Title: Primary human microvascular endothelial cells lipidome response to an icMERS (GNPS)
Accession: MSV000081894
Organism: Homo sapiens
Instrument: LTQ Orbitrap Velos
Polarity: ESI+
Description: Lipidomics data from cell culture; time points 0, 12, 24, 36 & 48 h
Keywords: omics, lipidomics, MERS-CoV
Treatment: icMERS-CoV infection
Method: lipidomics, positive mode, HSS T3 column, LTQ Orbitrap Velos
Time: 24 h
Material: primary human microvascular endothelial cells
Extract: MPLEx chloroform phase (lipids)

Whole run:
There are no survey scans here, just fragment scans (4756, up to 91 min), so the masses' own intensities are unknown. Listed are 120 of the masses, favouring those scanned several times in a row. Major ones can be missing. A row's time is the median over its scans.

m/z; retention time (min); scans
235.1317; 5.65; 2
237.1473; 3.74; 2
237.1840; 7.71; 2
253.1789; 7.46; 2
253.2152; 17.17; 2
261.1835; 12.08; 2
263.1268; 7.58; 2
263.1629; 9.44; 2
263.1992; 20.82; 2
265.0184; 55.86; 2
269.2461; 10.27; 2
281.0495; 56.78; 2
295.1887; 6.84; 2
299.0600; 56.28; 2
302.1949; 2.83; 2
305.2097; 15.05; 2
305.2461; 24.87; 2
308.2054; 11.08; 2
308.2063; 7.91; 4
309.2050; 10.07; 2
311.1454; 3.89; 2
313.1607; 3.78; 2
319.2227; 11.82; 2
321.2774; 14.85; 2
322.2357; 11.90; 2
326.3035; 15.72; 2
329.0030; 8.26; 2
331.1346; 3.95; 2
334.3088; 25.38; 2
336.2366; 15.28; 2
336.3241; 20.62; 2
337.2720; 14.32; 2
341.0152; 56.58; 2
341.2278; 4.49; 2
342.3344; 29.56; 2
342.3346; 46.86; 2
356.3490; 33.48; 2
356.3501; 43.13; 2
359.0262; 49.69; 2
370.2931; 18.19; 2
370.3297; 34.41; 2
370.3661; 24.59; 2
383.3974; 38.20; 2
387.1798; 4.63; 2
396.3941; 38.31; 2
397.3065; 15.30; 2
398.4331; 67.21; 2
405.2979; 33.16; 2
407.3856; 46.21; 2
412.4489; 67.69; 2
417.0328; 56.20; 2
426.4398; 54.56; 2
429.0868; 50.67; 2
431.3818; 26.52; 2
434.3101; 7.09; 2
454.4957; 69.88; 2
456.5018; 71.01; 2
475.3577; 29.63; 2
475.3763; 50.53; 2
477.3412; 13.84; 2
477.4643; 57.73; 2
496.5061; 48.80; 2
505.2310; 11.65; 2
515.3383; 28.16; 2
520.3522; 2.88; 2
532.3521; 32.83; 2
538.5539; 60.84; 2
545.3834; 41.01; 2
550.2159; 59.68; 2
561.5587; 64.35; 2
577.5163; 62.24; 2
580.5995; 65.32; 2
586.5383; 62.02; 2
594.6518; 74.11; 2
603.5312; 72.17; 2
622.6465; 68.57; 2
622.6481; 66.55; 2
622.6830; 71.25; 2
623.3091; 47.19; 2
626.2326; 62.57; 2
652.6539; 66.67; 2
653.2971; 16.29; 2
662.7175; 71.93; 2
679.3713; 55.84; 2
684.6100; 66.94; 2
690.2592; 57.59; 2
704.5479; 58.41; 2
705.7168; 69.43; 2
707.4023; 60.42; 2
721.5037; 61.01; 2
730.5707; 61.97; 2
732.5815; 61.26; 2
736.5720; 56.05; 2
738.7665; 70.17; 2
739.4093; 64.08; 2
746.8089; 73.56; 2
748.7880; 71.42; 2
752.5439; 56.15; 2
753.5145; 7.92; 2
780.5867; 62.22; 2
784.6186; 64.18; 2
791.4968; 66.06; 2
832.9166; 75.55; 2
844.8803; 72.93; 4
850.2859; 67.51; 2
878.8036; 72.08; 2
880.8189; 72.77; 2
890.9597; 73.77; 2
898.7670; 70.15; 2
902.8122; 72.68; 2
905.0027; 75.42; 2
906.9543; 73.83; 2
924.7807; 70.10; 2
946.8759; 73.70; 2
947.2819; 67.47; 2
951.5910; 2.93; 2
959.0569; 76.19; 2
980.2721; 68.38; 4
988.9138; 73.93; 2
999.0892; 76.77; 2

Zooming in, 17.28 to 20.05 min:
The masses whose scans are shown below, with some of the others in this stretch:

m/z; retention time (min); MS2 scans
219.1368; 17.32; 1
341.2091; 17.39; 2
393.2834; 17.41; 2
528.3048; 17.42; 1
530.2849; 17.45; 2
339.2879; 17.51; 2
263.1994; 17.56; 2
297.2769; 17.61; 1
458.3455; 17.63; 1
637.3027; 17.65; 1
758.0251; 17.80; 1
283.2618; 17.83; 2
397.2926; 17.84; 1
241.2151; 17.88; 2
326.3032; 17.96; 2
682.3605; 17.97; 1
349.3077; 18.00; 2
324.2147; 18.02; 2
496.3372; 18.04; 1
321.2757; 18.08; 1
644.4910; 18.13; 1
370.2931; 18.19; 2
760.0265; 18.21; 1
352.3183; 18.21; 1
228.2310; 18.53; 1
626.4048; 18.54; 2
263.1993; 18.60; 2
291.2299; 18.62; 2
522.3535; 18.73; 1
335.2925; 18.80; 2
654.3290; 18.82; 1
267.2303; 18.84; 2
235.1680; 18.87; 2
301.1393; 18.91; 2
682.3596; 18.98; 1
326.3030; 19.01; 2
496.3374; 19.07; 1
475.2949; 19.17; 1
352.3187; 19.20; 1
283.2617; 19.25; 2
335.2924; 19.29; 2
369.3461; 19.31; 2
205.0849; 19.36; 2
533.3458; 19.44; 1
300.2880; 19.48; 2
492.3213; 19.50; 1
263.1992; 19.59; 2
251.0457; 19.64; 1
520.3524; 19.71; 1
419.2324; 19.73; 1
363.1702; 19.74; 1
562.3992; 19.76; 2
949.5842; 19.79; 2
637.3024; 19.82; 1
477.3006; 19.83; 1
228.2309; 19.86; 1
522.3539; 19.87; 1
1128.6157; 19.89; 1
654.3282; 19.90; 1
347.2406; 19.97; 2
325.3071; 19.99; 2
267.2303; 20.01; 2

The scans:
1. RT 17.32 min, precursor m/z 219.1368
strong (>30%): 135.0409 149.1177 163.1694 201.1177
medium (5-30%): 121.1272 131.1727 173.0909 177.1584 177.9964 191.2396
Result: The ion is C14H19O2+. This scan alone may not settle the call. Some main peaks are unassigned, so the spectrum may be mixed.

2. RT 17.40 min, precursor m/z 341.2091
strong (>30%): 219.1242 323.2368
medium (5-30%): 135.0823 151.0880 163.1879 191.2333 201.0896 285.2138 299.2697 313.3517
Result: The ion is C22H29O3+. This scan alone may not settle the call. Some main peaks are unassigned, so the spectrum may be mixed.

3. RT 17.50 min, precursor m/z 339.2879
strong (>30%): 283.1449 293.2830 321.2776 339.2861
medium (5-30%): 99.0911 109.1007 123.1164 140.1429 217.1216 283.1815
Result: The ion is C21H39O3+. (p = 0.99).
Annotated peaks: 109.1007 = C8H13+ | 123.1164 = C9H15+ | 293.2830 = C20H37O+ (CH2O2 lost) | 321.2776 = C21H37O2+ (H2O lost) | 339.2861 = C21H39O3+ precursor

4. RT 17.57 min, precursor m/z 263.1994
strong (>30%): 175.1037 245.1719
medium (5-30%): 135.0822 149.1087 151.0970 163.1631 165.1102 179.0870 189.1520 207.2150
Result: The ion is C17H27O2+. This scan alone may not settle the call. Some main peaks are unassigned, so the spectrum may be mixed.

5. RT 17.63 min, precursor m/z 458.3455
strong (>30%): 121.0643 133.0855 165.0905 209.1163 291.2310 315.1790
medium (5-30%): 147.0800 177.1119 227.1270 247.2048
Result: [M+NH4]+ of C25H44O6; a weak lead is CCCCCCC(C)(C)c1ccc(OCCOCCOCCOCCOCCO)cc1 or something close to it. (p = 0.52). Likely class: Benzene and substituted derivatives.
Possible structures for C25H44O6 [M+NH4]+ (probability): CCCCCCC(C)(C)c1ccc(OCCOCCOCCOCCOCCO)cc1 (0.30) | CCCCCCCCCc1ccc(OCCOCCOCCOCCOCCO)cc1 (0.11) | CCCCCC(C)(CC)c1ccc(OCCOCCOCCOCCOCCO)cc1 (0.04) | CCC(C)CCC(CC)c1ccc(OCCOCCOCCOCCOCCO)cc1 (0.04) | other (0.51)
Annotated peaks: 121.0643 = C8H9O+ | 147.0800 = C10H11O+ | 165.0905 = C10H13O2+ | 209.1163 = C12H17O3+ | 227.1270 = C12H19O4+ | 247.2048 = C17H27O+ | 315.1790 = C16H27O6+

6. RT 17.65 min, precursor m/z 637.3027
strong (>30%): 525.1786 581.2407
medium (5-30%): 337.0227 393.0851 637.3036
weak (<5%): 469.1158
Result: Precursor loses C4H8 to 581.2407. Formula candidates: C29H49O15+, score 0.71. If right, neutral C29H48O15, [M+H]+. If C29H49O15+: fragments: 581.2407 C25H41O15+, 525.1786 C21H33O15+, 393.0851 C11H21O15+. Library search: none.

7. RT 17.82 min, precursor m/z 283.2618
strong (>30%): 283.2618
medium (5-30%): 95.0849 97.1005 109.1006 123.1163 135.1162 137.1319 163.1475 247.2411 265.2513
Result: Ion C18H35O2+, likely [M+H]+ of C18H34O2; structure open. (p = 0.92).
Annotated peaks: 95.0849 = C7H11+ | 97.1005 = C7H13+ | 109.1006 = C8H13+ | 123.1163 = C9H15+ | 135.1162 = C10H15+ | 137.1319 = C10H17+ | 247.2411 = C18H31+ (2 H2O lost) | 265.2513 = C18H33O+ (H2O lost) | 283.2618 = C18H35O2+ precursor

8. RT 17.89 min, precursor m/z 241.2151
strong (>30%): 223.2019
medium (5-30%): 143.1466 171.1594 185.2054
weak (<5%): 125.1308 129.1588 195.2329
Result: Ion C15H29O2+, likely [M+H]+ of C15H28O2; structure open.

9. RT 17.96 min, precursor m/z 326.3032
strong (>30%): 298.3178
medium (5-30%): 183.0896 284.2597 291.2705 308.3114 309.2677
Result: Tentative composition C20H40NO2+. This scan alone may not settle the call. Some main peaks are unassigned, so the spectrum may be mixed.

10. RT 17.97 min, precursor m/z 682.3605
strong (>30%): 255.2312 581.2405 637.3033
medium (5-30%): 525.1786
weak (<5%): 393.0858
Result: Precursor loses C2H7N to 637.3033. Formula candidates: C31H56NO15+, score 0.82. If C31H56NO15+: fragments: 637.3033 C29H49O15+, 581.2405 C25H41O15+, 525.1786 C21H33O15+, 255.2312 C16H31O2+. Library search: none.

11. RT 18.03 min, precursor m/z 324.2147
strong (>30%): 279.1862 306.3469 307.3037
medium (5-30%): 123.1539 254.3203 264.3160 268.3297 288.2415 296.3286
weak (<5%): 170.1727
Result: Tentative composition C18H30NO4+. This scan alone may not settle the call. Some main peaks are unassigned, so the spectrum may be mixed.

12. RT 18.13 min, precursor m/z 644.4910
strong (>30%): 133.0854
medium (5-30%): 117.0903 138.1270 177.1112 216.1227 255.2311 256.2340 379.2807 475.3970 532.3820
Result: Ion C32H70NO11+, likely [M+NH4]+ of C32H66O11; structure open. (p = 0.81).
Possible structures for C32H66O11 [M+NH4]+ (probability): CCCCCCCCCCCCOCCOCCOCCOCCOCCOCCOCCOCCOCCOCCO (0.44) | CCCCCCOCCOCCOCCOCCOCCOCCOCCOCCOCCOCCOCCCCCC (0.05) | CCCCCCCOCCOCCOCCOCCOCCOCCOCCOCCOCCOCCOCC(C)CC (0.05) | other (0.46)
Annotated peaks: 117.0903 = C6H13O2+ | 133.0854 = C6H13O3+ | 177.1112 = C8H17O4+ | 216.1227 = C10H18NO4+ | 255.2311 = C16H31O2+

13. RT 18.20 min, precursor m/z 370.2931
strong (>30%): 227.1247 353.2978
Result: The ion is C21H40NO4+. This scan alone may not settle the call. Some main peaks are unassigned, so the spectrum may be mixed.

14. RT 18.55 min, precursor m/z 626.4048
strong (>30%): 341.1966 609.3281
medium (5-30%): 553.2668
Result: The ion is C37H56NO7+. This scan alone may not settle the call. Some main peaks are unassigned, so the spectrum may be mixed.

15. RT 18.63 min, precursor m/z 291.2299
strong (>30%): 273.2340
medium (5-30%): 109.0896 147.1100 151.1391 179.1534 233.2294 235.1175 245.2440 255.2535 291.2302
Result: The ion is C19H31O2+. This scan alone may not settle the call. Some main peaks are unassigned, so the spectrum may be mixed.

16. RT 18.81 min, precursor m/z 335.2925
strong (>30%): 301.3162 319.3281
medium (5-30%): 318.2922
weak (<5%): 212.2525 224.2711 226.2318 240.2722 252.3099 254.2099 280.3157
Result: The ion is C22H39O2+. This scan alone may not settle the call. Some main peaks are unassigned, so the spectrum may be mixed.

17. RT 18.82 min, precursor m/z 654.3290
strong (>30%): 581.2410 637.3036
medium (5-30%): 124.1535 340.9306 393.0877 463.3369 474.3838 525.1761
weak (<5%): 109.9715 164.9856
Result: Tentative composition C33H54NO8P2+. (p = 0.58).
Possible structures for C33H50O8P2 [M+NH4]+ (probability): CC(C)(C)c1ccc(OP2(=O)OCC3(CO2)COP(=O)(Oc2ccc(C(C)(C)C)cc2C(C)(C)C)OC3)c(C(C)(C)C)c1 (0.33) | other (0.67)
Annotated peaks: 164.9856 = C4H7O3P2+ | 581.2410 = C29H43O8P2+ (C4H11N lost) | 637.3036 = C33H51O8P2+ (NH3 lost)

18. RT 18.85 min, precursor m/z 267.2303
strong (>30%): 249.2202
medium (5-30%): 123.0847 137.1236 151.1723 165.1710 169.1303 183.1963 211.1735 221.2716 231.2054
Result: Ion C17H31O2+, likely [M+H]+ of C17H30O2; structure open. (p = 0.79).
Annotated peaks: 249.2202 = C17H29O+ (H2O lost)

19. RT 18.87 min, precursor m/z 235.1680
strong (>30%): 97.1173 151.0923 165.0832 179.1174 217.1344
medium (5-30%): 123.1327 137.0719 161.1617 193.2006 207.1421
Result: The ion is C15H23O2+. This scan alone may not settle the call. Some main peaks are unassigned, so the spectrum may be mixed.

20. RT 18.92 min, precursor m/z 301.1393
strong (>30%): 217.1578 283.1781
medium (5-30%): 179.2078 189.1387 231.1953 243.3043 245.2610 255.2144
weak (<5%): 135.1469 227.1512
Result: Tentative composition C16H22NaO4+. (p = 0.68).
Possible structures for C16H22O4 [M+Na]+ (probability): MEHP, CCCCC(CC)COC(=O)c1ccccc1C(=O)O (0.07) | Dibutyl phthalate, CCCCOC(=O)c1ccccc1C(=O)OCCCC (0.04) | Diisobutyl phthalate, CC(C)COC(=O)c1ccccc1C(=O)OCC(C)C (0.03) | other (0.86)
Annotated peaks: 217.1578 = C15H21O+ (CHNaO3 lost)

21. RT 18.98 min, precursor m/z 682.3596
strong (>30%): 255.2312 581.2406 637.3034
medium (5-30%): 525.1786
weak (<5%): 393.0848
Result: Precursor loses C2H7N to 637.3034. Formula candidates: C31H56NO15+, score 0.35. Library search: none.

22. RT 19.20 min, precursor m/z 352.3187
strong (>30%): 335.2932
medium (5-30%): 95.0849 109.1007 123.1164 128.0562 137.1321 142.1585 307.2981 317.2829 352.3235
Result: The ion is C22H42NO2+. (p = 0.99).
Annotated peaks: 95.0849 = C7H11+ | 109.1007 = C8H13+ | 123.1164 = C9H15+ | 137.1321 = C10H17+ | 142.1585 = C9H20N+ | 307.2981 = C21H39O+ (CH3NO lost) | 317.2829 = C22H37O+ (H2O + NH3 lost) | 335.2932 = C22H39O2+ (NH3 lost) | 352.3235 = C22H42NO2+ precursor

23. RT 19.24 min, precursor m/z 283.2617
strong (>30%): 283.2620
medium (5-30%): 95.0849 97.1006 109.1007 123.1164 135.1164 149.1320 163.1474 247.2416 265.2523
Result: Ion C18H35O2+, likely [M+H]+ of C18H34O2; structure open. (p = 0.93).
Annotated peaks: 95.0849 = C7H11+ | 97.1006 = C7H13+ | 109.1007 = C8H13+ | 123.1164 = C9H15+ | 135.1164 = C10H15+ | 149.1320 = C11H17+ | 247.2416 = C18H31+ (2 H2O lost) | 265.2523 = C18H33O+ (H2O lost) | 283.2620 = C18H35O2+ precursor

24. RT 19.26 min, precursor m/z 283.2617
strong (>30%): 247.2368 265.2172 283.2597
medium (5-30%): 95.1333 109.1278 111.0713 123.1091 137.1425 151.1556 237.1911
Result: Tentative composition C18H35O2+. Some main peaks are unassigned, so the spectrum may be mixed.

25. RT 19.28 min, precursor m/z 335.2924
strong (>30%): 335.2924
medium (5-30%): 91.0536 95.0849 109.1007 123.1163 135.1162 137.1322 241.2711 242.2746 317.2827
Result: The ion is C22H39O2+. (p = 1.00).
Annotated peaks: 91.0536 = C7H7+ | 95.0849 = C7H11+ | 109.1007 = C8H13+ | 123.1163 = C9H15+ | 135.1162 = C10H15+ | 137.1322 = C10H17+ | 317.2827 = C22H37O+ (H2O lost) | 335.2924 = C22H39O2+ precursor

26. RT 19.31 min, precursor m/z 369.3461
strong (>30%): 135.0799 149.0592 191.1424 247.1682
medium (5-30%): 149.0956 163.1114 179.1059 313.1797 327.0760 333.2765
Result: Fragments with one fitting formula: 163.1114 C11H15O+, 149.0956 C10H13O+, 135.0799 C9H11O+. No formula scored well. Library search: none.

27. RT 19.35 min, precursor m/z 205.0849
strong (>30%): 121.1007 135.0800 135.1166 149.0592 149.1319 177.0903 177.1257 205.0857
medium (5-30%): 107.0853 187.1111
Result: The ion is C12H13O3+.

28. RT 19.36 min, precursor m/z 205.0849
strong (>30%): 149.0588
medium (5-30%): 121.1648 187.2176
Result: The ion is C12H13O3+. (p = 0.92).
Annotated peaks: 149.0588 = C9H9O2+ (C3H4O lost)

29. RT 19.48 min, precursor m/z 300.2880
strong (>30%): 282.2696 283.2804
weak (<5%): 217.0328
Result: The ion is C18H38NO2+. Some main peaks are unassigned, so the spectrum may be mixed.

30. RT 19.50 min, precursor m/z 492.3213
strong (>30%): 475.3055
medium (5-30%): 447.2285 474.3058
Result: Tentative composition C28H47NO4P+. This scan alone may not settle the call. Some main peaks are unassigned, so the spectrum may be mixed.

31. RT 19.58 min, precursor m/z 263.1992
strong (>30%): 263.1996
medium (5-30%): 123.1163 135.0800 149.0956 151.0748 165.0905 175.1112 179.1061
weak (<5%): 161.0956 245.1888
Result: The ion is C17H27O2+. (p = 0.99).
Annotated peaks: 123.1163 = C9H15+ | 135.0800 = C9H11O+ | 149.0956 = C10H13O+ | 151.0748 = C9H11O2+ | 161.0956 = C11H13O+ | 165.0905 = C10H13O2+ (C7H14 lost) | 175.1112 = C12H15O+ (C5H12O lost) | 179.1061 = C11H15O2+ (C6H12 lost) | 245.1888 = C17H25O+ (H2O lost) | 263.1996 = C17H27O2+ precursor

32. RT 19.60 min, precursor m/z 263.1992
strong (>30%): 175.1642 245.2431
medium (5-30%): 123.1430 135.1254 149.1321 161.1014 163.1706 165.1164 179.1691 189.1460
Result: The ion is C17H27O2+. This scan alone may not settle the call. Some main peaks are unassigned, so the spectrum may be mixed.

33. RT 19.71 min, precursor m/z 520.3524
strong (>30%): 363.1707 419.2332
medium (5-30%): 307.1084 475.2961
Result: Ion C30H51NO4P+, likely [M+NH4]+ of C30H47O4P; structure open. (p = 0.75).
Possible structures for C30H47O4P [M+NH4]+ (probability): bis(2,4-ditert-butylphenyl) ethyl phosphate, CCOP(=O)(Oc1ccc(C(C)(C)C)cc1C(C)(C)C)Oc1ccc(C(C)(C)C)cc1C(C)(C)C (0.37) | other (0.63)
Annotated peaks: 307.1084 = C16H20O4P+ | 363.1707 = C20H28O4P+ | 419.2332 = C24H36O4P+ | 475.2961 = C28H44O4P+ (C2H7N lost)

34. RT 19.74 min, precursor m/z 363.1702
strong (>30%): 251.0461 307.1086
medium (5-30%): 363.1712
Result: Ion C20H28O4P+, likely [M+H]+ of C20H27O4P; structure open. (p = 0.72). Likely class: Organic phosphoric acids and derivatives.
Possible structures for C20H27O4P [M+H]+ (probability): bis(4-tert-butylphenyl) hydrogen phosphate, CC(C)(C)c1ccc(OP(=O)(O)Oc2ccc(C(C)(C)C)cc2)cc1 (0.28) | bis(2-tert-butylphenyl) hydrogen phosphate, CC(C)(C)c1ccccc1OP(=O)(O)Oc1ccccc1C(C)(C)C (0.08) | other (0.64)
Annotated peaks: 251.0461 = C12H12O4P+ | 307.1086 = C16H20O4P+ (C4H8 lost) | 363.1712 = C20H28O4P+ precursor

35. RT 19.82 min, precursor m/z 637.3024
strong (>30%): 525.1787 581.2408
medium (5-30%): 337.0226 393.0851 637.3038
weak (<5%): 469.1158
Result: Precursor loses C4H8 to 581.2408. Formula candidates: C27H50NaO15+, score 0.40. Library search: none.

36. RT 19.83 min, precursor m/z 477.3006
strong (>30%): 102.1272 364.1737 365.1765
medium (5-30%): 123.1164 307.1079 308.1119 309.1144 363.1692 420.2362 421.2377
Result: Precursor loses C4H8 to 421.2377. Fragments with one fitting formula: 123.1164 C9H15+, 102.1272 C6H16N+. No formula scored well. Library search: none.

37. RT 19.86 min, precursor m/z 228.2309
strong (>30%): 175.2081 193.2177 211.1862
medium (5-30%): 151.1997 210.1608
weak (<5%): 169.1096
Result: The ion is C14H30NO+. This scan alone may not settle the call.

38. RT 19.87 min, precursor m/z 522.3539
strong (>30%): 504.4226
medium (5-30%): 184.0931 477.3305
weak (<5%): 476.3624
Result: Tentative composition C26H53NO7P+. This scan alone may not settle the call. Some main peaks are unassigned, so the spectrum may be mixed.

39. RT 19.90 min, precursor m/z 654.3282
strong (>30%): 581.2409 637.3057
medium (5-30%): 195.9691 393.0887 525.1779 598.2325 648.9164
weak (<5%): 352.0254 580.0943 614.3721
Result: Tentative composition C33H54NO8P2+. (p = 0.58).
Possible structures for C33H50O8P2 [M+NH4]+ (probability): CC(C)(C)c1ccc(OP2(=O)OCC3(CO2)COP(=O)(Oc2ccc(C(C)(C)C)cc2C(C)(C)C)OC3)c(C(C)(C)C)c1 (0.33) | other (0.67)
Annotated peaks: 393.0887 = C18H21NO5P2+• | 525.1779 = C25H35O8P2+ | 581.2409 = C29H43O8P2+ (C4H11N lost)

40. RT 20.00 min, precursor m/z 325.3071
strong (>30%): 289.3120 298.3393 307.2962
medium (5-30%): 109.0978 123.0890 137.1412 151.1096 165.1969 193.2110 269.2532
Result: The ion is C21H41O2+. This scan alone may not settle the call.

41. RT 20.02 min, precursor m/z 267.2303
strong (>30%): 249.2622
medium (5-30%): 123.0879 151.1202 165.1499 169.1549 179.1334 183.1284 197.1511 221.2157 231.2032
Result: The ion is C17H31O2+. This scan alone may not settle the call. Some main peaks are unassigned, so the spectrum may be mixed.

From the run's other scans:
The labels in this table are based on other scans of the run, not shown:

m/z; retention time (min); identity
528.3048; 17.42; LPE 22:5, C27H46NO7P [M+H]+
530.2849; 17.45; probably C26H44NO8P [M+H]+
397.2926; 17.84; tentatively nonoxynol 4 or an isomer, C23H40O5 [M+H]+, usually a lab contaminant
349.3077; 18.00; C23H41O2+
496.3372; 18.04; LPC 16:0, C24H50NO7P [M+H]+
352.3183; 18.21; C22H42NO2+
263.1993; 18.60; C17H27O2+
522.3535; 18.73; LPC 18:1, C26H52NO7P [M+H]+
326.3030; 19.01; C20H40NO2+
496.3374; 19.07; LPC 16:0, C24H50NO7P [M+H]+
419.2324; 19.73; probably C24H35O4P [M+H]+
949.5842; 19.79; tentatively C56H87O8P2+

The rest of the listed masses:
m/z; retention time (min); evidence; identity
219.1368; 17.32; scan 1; probably C14H19O2+ (the spectrum may be mixed)
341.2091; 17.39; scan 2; probably C22H29O3+ (the spectrum may be mixed)
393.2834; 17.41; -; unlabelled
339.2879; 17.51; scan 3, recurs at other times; C21H39O3+ (perhaps background, or a peak's tail)
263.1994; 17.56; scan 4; probably C17H27O2+ (the spectrum may be mixed)
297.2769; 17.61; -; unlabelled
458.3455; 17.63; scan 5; tentatively CCCCCCC(C)(C)c1ccc(OCCOCCOCCOCCOCCO)cc1 or an isomer, C25H44O6 [M+NH4]+, usually a lab contaminant
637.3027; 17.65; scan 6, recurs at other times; unlabelled (perhaps background, or a peak's tail)
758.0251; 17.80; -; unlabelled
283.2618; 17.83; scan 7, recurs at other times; probably C18H34O2 [M+H]+ (perhaps background, or a peak's tail)
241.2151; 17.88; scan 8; probably C15H28O2 [M+H]+
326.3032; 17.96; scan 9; tentatively C20H40NO2+ (the spectrum may be mixed)
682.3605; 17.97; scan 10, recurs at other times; unlabelled (perhaps background, or a peak's tail)
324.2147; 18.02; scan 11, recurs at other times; tentatively C18H30NO4+ (the spectrum may be mixed) (perhaps background, or a peak's tail)
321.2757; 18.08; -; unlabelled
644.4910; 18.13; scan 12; probably C32H66O11 [M+NH4]+
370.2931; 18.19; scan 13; probably C21H40NO4+ (the spectrum may be mixed)
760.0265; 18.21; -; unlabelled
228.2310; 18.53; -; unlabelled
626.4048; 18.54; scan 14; probably C37H56NO7+ (the spectrum may be mixed)
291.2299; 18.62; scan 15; probably C19H31O2+ (the spectrum may be mixed)
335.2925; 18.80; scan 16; probably C22H39O2+ (the spectrum may be mixed)
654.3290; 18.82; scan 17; tentatively C33H54NO8P2+
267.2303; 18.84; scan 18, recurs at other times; probably C17H30O2 [M+H]+ (perhaps background, or a peak's tail)
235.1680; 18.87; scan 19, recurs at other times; probably C15H23O2+ (the spectrum may be mixed) (perhaps background, or a peak's tail)
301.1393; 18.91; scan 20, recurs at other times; tentatively C16H22NaO4+ (perhaps background, or a peak's tail)
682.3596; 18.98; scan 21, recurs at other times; unlabelled (perhaps background, or a peak's tail)
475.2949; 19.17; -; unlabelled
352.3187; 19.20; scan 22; C22H42NO2+
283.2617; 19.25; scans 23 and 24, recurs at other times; probably C18H34O2 [M+H]+ (perhaps background, or a peak's tail)
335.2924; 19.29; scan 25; C22H39O2+
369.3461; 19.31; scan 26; unlabelled
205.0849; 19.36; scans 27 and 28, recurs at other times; probably C12H13O3+ (perhaps background, or a peak's tail)
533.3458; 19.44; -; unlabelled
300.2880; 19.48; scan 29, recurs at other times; probably C18H38NO2+ (the spectrum may be mixed) (perhaps background, or a peak's tail)
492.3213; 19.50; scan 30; tentatively C28H47NO4P+ (the spectrum may be mixed)
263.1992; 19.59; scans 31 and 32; C17H27O2+
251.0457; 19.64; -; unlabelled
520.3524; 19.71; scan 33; probably C30H47O4P [M+NH4]+
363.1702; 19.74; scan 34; probably C20H27O4P [M+H]+
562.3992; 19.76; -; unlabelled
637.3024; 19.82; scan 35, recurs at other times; unlabelled (perhaps background, or a peak's tail)
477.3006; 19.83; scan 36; unlabelled
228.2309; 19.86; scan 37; probably C14H30NO+
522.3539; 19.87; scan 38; tentatively C26H53NO7P+ (the spectrum may be mixed)
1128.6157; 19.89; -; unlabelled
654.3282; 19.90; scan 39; tentatively C33H54NO8P2+
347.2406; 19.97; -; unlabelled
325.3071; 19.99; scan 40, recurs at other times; probably C21H41O2+ (perhaps background, or a peak's tail)
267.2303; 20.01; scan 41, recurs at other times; probably C17H31O2+ (the spectrum may be mixed) (perhaps background, or a peak's tail)